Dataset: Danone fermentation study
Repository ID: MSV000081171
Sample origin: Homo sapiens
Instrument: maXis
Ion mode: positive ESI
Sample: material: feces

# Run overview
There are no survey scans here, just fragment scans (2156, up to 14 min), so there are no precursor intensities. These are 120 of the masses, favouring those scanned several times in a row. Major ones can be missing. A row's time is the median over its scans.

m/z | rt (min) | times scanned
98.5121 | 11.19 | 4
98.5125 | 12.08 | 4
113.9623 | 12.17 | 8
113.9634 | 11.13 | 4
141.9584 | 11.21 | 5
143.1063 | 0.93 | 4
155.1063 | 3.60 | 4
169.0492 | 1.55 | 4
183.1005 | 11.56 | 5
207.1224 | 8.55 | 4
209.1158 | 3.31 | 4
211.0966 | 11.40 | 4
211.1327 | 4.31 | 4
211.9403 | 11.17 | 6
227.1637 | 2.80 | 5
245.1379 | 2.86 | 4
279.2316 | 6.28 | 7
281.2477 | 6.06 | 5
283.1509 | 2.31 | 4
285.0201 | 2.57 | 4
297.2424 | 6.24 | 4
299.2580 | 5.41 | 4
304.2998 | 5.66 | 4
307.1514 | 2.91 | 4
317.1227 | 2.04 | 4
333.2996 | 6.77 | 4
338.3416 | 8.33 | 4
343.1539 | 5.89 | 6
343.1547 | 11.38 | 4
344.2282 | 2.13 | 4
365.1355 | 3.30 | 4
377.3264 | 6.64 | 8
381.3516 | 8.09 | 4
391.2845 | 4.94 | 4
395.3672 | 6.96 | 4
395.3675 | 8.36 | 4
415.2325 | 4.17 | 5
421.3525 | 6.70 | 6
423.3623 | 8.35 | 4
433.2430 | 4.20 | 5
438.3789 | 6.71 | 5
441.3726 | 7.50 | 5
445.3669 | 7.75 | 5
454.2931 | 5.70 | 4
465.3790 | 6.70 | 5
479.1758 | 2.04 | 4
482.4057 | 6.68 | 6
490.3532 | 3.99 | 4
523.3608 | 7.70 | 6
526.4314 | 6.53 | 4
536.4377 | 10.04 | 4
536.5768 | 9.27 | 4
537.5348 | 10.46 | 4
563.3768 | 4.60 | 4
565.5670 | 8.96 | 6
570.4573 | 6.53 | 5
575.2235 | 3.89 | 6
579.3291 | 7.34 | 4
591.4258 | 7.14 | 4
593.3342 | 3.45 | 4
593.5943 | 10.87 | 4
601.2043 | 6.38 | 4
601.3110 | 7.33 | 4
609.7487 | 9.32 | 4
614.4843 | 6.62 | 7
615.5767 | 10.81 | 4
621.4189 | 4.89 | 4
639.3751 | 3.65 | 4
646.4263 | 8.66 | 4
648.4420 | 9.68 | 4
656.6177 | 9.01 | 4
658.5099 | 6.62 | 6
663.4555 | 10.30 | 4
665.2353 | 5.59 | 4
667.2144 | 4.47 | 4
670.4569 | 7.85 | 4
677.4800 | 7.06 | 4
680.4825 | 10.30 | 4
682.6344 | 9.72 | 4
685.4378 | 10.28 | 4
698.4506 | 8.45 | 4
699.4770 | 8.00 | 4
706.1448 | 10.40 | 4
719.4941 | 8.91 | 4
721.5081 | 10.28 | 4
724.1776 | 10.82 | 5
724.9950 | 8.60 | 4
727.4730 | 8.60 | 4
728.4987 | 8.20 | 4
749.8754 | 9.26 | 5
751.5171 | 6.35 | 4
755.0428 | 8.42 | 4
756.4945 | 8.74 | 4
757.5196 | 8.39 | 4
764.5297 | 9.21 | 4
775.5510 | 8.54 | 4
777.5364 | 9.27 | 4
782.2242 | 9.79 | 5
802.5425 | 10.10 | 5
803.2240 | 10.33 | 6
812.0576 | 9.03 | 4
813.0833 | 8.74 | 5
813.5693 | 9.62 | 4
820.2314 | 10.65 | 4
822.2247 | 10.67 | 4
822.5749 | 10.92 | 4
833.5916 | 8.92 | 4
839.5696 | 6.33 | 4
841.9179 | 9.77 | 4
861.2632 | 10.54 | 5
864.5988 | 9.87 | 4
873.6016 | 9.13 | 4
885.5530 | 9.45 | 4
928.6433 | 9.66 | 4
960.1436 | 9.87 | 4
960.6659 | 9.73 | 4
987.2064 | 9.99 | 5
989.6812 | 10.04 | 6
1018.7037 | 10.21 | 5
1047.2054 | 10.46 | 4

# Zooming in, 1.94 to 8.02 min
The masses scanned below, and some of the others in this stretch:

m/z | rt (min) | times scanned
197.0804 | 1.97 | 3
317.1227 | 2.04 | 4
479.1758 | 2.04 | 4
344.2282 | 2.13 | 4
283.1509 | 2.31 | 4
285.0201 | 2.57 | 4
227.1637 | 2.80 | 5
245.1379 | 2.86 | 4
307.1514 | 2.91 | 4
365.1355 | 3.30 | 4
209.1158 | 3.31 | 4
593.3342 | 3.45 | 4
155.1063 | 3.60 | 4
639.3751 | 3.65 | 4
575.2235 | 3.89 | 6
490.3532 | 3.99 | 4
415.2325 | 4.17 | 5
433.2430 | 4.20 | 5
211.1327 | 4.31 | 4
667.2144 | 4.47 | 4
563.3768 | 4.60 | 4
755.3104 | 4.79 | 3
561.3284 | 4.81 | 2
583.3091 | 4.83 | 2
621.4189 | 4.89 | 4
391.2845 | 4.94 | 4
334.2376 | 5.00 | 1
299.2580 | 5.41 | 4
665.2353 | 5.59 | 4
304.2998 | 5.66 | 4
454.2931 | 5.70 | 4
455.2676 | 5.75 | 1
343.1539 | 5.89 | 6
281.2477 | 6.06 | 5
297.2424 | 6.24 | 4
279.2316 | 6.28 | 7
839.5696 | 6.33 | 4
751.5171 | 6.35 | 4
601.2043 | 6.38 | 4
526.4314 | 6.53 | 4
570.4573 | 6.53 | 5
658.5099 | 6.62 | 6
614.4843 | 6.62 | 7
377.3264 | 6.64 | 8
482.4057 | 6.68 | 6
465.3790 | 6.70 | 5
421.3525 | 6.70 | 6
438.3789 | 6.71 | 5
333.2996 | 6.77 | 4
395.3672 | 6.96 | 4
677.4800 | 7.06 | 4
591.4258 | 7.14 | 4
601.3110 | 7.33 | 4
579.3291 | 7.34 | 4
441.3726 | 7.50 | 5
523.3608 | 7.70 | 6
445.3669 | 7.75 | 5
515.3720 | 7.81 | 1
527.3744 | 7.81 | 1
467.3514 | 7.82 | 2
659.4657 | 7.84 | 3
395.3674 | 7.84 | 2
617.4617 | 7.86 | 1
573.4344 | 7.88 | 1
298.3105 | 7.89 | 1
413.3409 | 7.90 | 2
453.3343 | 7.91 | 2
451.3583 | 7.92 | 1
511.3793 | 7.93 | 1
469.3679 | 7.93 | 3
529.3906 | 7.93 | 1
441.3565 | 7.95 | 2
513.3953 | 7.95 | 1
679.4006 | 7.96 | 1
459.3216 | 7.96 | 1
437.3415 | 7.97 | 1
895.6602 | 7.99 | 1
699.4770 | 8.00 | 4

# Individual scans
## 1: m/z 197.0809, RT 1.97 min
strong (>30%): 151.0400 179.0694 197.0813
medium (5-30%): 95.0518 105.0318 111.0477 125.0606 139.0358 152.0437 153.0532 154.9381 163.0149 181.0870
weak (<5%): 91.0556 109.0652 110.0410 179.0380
The ion is C10H13O4+. A better scan would help confirm this.

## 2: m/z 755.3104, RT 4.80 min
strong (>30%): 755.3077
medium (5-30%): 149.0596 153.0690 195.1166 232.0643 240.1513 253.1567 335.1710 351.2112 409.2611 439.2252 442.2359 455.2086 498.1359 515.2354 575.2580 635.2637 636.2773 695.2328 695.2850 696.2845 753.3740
Best ion formula, uncertain: C34H52NaO17+. A better scan would help confirm this. Estimated probability 0.84.
Peaks: 149.0596: C9H9O2+; 153.0690: C12H9+; 195.1166: C15H15+; 240.1513: C17H20O+•; 253.1567: C16H22NaO+; 335.1710: C15H27O8+; 351.2112: C27H27+; 442.2359: C26H34O6+•; 455.2086: C17H36NaO12+; 515.2354: C21H39O14+; 635.2637: C30H44NaO13+ (loss of C4H8O4); 695.2850: C32H48NaO15+ (loss of C2H4O2); 755.3077: precursor

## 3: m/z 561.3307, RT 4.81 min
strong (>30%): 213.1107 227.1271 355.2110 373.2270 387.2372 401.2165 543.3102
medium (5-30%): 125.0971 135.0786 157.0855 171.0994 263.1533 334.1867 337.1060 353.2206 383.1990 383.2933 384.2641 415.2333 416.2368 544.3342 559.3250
Unassigned.

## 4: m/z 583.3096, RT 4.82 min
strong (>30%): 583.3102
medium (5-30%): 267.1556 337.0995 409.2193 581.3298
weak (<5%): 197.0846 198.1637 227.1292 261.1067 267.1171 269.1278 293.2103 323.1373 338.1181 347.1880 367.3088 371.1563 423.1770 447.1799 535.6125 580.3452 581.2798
Best ion formula, uncertain: C28H48NaO11+. Another ion of the same compound would help confirm this.

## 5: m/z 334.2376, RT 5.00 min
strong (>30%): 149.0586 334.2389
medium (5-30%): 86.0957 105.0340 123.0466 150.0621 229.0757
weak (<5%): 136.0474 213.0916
Likely formula C20H31NO3 ([M+H]+, ion C20H32NO3+). Estimated probability 0.81.
Peaks: 86.0957: C5H12N+; 105.0340: C7H5O+; 149.0586: C9H9O2+ (loss of C11H23NO); 334.2389: precursor

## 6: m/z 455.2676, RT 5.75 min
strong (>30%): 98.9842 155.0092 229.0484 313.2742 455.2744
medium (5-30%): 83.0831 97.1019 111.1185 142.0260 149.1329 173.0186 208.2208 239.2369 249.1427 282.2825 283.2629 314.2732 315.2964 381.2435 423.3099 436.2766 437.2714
Low-mass fragments fit 149.1329 C11H17+, 97.1019 C7H13+.

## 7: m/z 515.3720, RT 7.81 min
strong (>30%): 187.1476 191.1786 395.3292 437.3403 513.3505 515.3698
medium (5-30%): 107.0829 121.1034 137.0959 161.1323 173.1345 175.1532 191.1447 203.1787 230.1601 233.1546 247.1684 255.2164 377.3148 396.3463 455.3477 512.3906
The ion is C32H51O5+.

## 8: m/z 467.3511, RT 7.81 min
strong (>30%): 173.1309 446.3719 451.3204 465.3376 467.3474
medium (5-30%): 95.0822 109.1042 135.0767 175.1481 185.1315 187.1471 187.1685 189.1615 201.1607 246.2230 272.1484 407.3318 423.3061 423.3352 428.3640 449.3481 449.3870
The ion is C31H47O3+.

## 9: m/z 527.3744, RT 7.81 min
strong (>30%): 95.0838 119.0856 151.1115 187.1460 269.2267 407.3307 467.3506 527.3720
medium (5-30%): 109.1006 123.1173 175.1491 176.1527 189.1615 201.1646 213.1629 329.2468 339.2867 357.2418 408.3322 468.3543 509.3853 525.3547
Best ion formula, uncertain: C33H51O5+.

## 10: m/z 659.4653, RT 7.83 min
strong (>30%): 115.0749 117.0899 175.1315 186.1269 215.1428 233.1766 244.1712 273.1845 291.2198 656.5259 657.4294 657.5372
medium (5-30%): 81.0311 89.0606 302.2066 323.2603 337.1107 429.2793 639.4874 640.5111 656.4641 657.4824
Unassigned.

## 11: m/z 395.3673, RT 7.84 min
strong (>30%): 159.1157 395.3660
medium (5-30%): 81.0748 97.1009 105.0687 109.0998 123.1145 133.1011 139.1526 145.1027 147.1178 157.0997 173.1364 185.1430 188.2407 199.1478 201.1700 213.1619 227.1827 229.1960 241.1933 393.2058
Best ion formula, uncertain: C29H47+.

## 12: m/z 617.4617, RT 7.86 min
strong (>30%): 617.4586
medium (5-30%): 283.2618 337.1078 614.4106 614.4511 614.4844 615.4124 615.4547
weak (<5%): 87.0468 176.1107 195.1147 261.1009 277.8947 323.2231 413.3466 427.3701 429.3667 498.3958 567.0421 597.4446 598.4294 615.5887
No annotation.

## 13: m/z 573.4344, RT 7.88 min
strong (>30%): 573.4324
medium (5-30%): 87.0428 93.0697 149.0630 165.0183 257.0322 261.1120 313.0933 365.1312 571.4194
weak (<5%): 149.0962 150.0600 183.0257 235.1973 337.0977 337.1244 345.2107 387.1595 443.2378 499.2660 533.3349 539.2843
Best ion formula, uncertain: C32H61O8+. A better scan would help confirm this.

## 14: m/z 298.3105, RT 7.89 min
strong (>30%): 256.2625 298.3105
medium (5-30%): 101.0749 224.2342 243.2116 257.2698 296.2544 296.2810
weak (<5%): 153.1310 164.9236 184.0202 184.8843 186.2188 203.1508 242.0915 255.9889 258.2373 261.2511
Likely formula C19H39NO ([M+H]+, ion C19H40NO+). Estimated probability 0.72.
Structure candidates for C19H39NO [M+H]+, most likely first: Hexadecanoic acid propylamide, CCCCCCCCCCCCCCCC(=O)NCCC: 0.17; Palmitoylisopropylamide, CCCCCCCCCCCCCCCC(=O)NC(C)C: 0.09; other: 0.74
Peaks: 256.2625: C16H34NO+ (loss of C3H6); 298.3105: precursor

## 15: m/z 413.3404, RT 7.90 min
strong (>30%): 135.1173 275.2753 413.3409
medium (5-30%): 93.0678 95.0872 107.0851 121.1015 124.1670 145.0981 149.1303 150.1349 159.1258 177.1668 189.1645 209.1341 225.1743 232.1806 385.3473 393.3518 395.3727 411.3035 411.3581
Best ion formula, uncertain: C28H45O2+.

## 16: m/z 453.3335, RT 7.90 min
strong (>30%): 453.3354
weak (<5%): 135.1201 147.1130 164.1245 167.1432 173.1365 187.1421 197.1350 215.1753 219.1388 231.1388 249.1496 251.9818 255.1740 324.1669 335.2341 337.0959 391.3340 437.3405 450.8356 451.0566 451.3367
Best ion formula, uncertain: C30H45O3+. A better scan would help confirm this.

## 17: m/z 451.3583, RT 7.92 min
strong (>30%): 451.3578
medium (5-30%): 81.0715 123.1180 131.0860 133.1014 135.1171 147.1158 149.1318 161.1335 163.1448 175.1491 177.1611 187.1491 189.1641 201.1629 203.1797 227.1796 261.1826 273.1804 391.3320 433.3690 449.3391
The ion is C31H47O2+.

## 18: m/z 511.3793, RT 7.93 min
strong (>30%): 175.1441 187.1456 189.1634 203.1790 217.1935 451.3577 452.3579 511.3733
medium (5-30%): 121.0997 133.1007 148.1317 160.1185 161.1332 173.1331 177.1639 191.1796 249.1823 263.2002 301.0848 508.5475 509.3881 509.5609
Losses from the precursor: C2H4O2 to 451.3577. Low-mass fragments fit 173.1331 C13H17+, 161.1332 C12H17+, 133.1007 C10H13+.

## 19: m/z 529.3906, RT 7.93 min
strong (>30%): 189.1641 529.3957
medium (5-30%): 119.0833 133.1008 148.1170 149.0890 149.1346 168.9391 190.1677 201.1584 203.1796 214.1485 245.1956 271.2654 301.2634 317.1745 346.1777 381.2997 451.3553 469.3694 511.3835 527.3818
Losses from the precursor: C2H4O2 to 469.3694. Low-mass fragments fit 133.1008 C10H13+.

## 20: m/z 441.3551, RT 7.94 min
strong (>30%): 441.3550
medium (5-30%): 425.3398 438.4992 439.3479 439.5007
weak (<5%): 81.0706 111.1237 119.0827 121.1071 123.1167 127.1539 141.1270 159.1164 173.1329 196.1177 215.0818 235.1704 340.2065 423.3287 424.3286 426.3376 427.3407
Losses from the precursor: NH3 to 424.3286. Low-mass fragments fit 173.1329 C13H17+, 159.1164 C12H15+, 123.1167 C9H15+, 81.0706 C6H9+.

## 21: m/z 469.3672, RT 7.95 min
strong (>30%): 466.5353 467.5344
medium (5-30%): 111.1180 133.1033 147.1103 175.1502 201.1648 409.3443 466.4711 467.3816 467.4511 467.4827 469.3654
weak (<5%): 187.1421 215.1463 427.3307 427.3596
Best ion formula, uncertain: C31H49O3+. Some main peaks are unassigned, so the spectrum may be mixed.

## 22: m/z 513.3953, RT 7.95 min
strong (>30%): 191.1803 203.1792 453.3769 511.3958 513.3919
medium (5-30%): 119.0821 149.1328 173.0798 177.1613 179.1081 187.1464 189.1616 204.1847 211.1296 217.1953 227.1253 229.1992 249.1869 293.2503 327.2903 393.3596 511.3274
The ion is C33H53O4+.

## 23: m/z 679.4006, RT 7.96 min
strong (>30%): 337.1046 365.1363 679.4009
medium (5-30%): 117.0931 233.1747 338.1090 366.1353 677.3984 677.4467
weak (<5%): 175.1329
Best ion formula, uncertain: C37H59O11+. A better scan would help confirm this. Estimated probability 0.74.
Peaks: 175.1329: C9H19O3+; 233.1747: C12H25O4+; 365.1363: C22H21O5+; 679.4009: precursor

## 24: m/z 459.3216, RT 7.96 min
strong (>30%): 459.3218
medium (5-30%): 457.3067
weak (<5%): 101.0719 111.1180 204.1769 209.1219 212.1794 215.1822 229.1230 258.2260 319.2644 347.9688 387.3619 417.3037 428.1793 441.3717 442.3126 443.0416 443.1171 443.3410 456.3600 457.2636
Best ion formula, uncertain: C27H43N2O4+.

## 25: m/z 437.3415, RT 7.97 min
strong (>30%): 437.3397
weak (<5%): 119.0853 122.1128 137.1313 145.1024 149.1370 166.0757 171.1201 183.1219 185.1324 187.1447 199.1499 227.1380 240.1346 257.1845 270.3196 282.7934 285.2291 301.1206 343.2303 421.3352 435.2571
Best ion formula, uncertain: C30H45O2+.

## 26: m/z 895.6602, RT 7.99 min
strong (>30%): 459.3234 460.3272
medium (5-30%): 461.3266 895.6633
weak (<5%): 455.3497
Best ion formula, uncertain: C60H88NaO4+. Estimated probability 0.53.

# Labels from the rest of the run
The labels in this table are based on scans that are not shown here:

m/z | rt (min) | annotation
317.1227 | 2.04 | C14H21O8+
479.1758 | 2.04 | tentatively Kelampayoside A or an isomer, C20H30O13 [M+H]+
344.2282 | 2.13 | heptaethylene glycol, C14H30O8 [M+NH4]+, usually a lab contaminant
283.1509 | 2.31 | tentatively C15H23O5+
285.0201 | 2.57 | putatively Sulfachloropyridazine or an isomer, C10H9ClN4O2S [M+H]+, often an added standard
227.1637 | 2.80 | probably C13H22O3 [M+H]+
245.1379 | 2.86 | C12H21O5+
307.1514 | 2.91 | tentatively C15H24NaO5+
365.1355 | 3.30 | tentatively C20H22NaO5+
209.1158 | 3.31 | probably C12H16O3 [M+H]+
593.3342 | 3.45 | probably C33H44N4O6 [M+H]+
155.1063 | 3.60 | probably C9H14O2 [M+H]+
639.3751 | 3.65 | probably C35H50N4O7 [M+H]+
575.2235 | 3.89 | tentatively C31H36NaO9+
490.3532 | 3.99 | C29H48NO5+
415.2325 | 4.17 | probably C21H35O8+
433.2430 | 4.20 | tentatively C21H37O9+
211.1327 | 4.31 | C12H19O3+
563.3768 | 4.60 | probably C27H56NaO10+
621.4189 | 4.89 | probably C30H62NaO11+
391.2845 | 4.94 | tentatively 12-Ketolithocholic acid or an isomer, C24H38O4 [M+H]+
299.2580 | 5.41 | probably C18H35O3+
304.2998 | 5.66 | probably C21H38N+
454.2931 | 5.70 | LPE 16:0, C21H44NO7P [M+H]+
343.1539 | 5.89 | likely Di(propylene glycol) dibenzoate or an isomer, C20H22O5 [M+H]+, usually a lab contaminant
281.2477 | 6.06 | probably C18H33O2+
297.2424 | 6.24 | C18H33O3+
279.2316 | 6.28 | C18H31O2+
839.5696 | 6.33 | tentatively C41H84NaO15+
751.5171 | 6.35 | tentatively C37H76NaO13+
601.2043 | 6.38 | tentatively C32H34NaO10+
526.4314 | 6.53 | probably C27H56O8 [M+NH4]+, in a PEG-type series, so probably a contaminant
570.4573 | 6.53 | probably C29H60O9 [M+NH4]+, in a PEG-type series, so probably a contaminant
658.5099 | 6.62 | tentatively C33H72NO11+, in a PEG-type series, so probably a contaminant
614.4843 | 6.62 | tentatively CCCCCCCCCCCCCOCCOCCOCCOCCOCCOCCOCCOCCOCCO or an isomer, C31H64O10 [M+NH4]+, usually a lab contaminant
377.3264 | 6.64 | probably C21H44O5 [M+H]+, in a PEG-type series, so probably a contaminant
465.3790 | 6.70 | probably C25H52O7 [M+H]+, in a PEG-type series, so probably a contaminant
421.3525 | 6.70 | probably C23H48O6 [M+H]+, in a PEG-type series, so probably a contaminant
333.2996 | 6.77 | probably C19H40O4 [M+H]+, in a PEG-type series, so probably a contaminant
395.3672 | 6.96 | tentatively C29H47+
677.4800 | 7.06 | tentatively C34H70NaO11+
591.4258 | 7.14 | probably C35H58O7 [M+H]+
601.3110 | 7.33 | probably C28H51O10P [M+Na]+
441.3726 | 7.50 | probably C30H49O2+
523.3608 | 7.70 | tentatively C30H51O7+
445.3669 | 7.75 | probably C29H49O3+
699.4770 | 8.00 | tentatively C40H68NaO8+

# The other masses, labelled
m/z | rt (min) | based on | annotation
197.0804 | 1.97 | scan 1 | probably C10H13O4+
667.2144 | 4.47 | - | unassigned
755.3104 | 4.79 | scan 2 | tentatively C34H52NaO17+
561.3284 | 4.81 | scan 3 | unassigned
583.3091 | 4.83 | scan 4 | tentatively C28H48NaO11+
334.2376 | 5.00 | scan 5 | probably C20H31NO3 [M+H]+
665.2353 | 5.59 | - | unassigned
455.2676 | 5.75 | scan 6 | unassigned
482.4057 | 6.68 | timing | probably [M+NH4]+ of the molecule that gives 465.3790 (C25H52O7), in a PEG-type series, so probably a contaminant
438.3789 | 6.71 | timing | probably [M+NH4]+ of the molecule that gives 421.3525 (C23H48O6), in a PEG-type series, so probably a contaminant
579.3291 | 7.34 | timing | probably [M+H]+ of the molecule that gives 601.3110 (C28H51O10P)
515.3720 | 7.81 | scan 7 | probably C32H51O5+
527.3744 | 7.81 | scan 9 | tentatively C33H51O5+
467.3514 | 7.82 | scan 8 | probably C31H47O3+
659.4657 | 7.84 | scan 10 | unassigned
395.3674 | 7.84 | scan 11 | tentatively C29H47+
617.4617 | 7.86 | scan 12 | unassigned
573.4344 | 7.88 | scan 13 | tentatively C32H61O8+
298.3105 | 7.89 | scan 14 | probably C19H39NO [M+H]+
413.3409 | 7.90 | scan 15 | tentatively C28H45O2+
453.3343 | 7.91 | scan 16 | tentatively C30H45O3+
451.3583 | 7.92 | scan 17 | probably C31H47O2+
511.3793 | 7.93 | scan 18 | unassigned
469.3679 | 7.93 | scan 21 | tentatively C31H49O3+ (the spectrum may be mixed)
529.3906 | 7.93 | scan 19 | unassigned
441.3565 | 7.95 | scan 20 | unassigned
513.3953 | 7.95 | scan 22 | probably C33H53O4+
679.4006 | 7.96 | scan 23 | tentatively C37H59O11+
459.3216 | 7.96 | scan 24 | tentatively C27H43N2O4+
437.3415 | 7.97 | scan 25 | tentatively C30H45O2+
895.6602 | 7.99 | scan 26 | tentatively C60H88NaO4+

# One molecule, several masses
- At 6.70 min, 2 masses probably come from one molecule, C25H52O7, in a PEG-type series, so probably a contaminant: 465.3790 [M+H]+ and 482.4057 [M+NH4]+.
- At 6.70 min, 2 masses probably come from one molecule, C23H48O6, in a PEG-type series, so probably a contaminant: 421.3525 [M+H]+ and 438.3789 [M+NH4]+.
- At 7.33 min, 2 masses probably come from one molecule, C28H51O10P: 601.3110 [M+Na]+ and 579.3291 [M+H]+.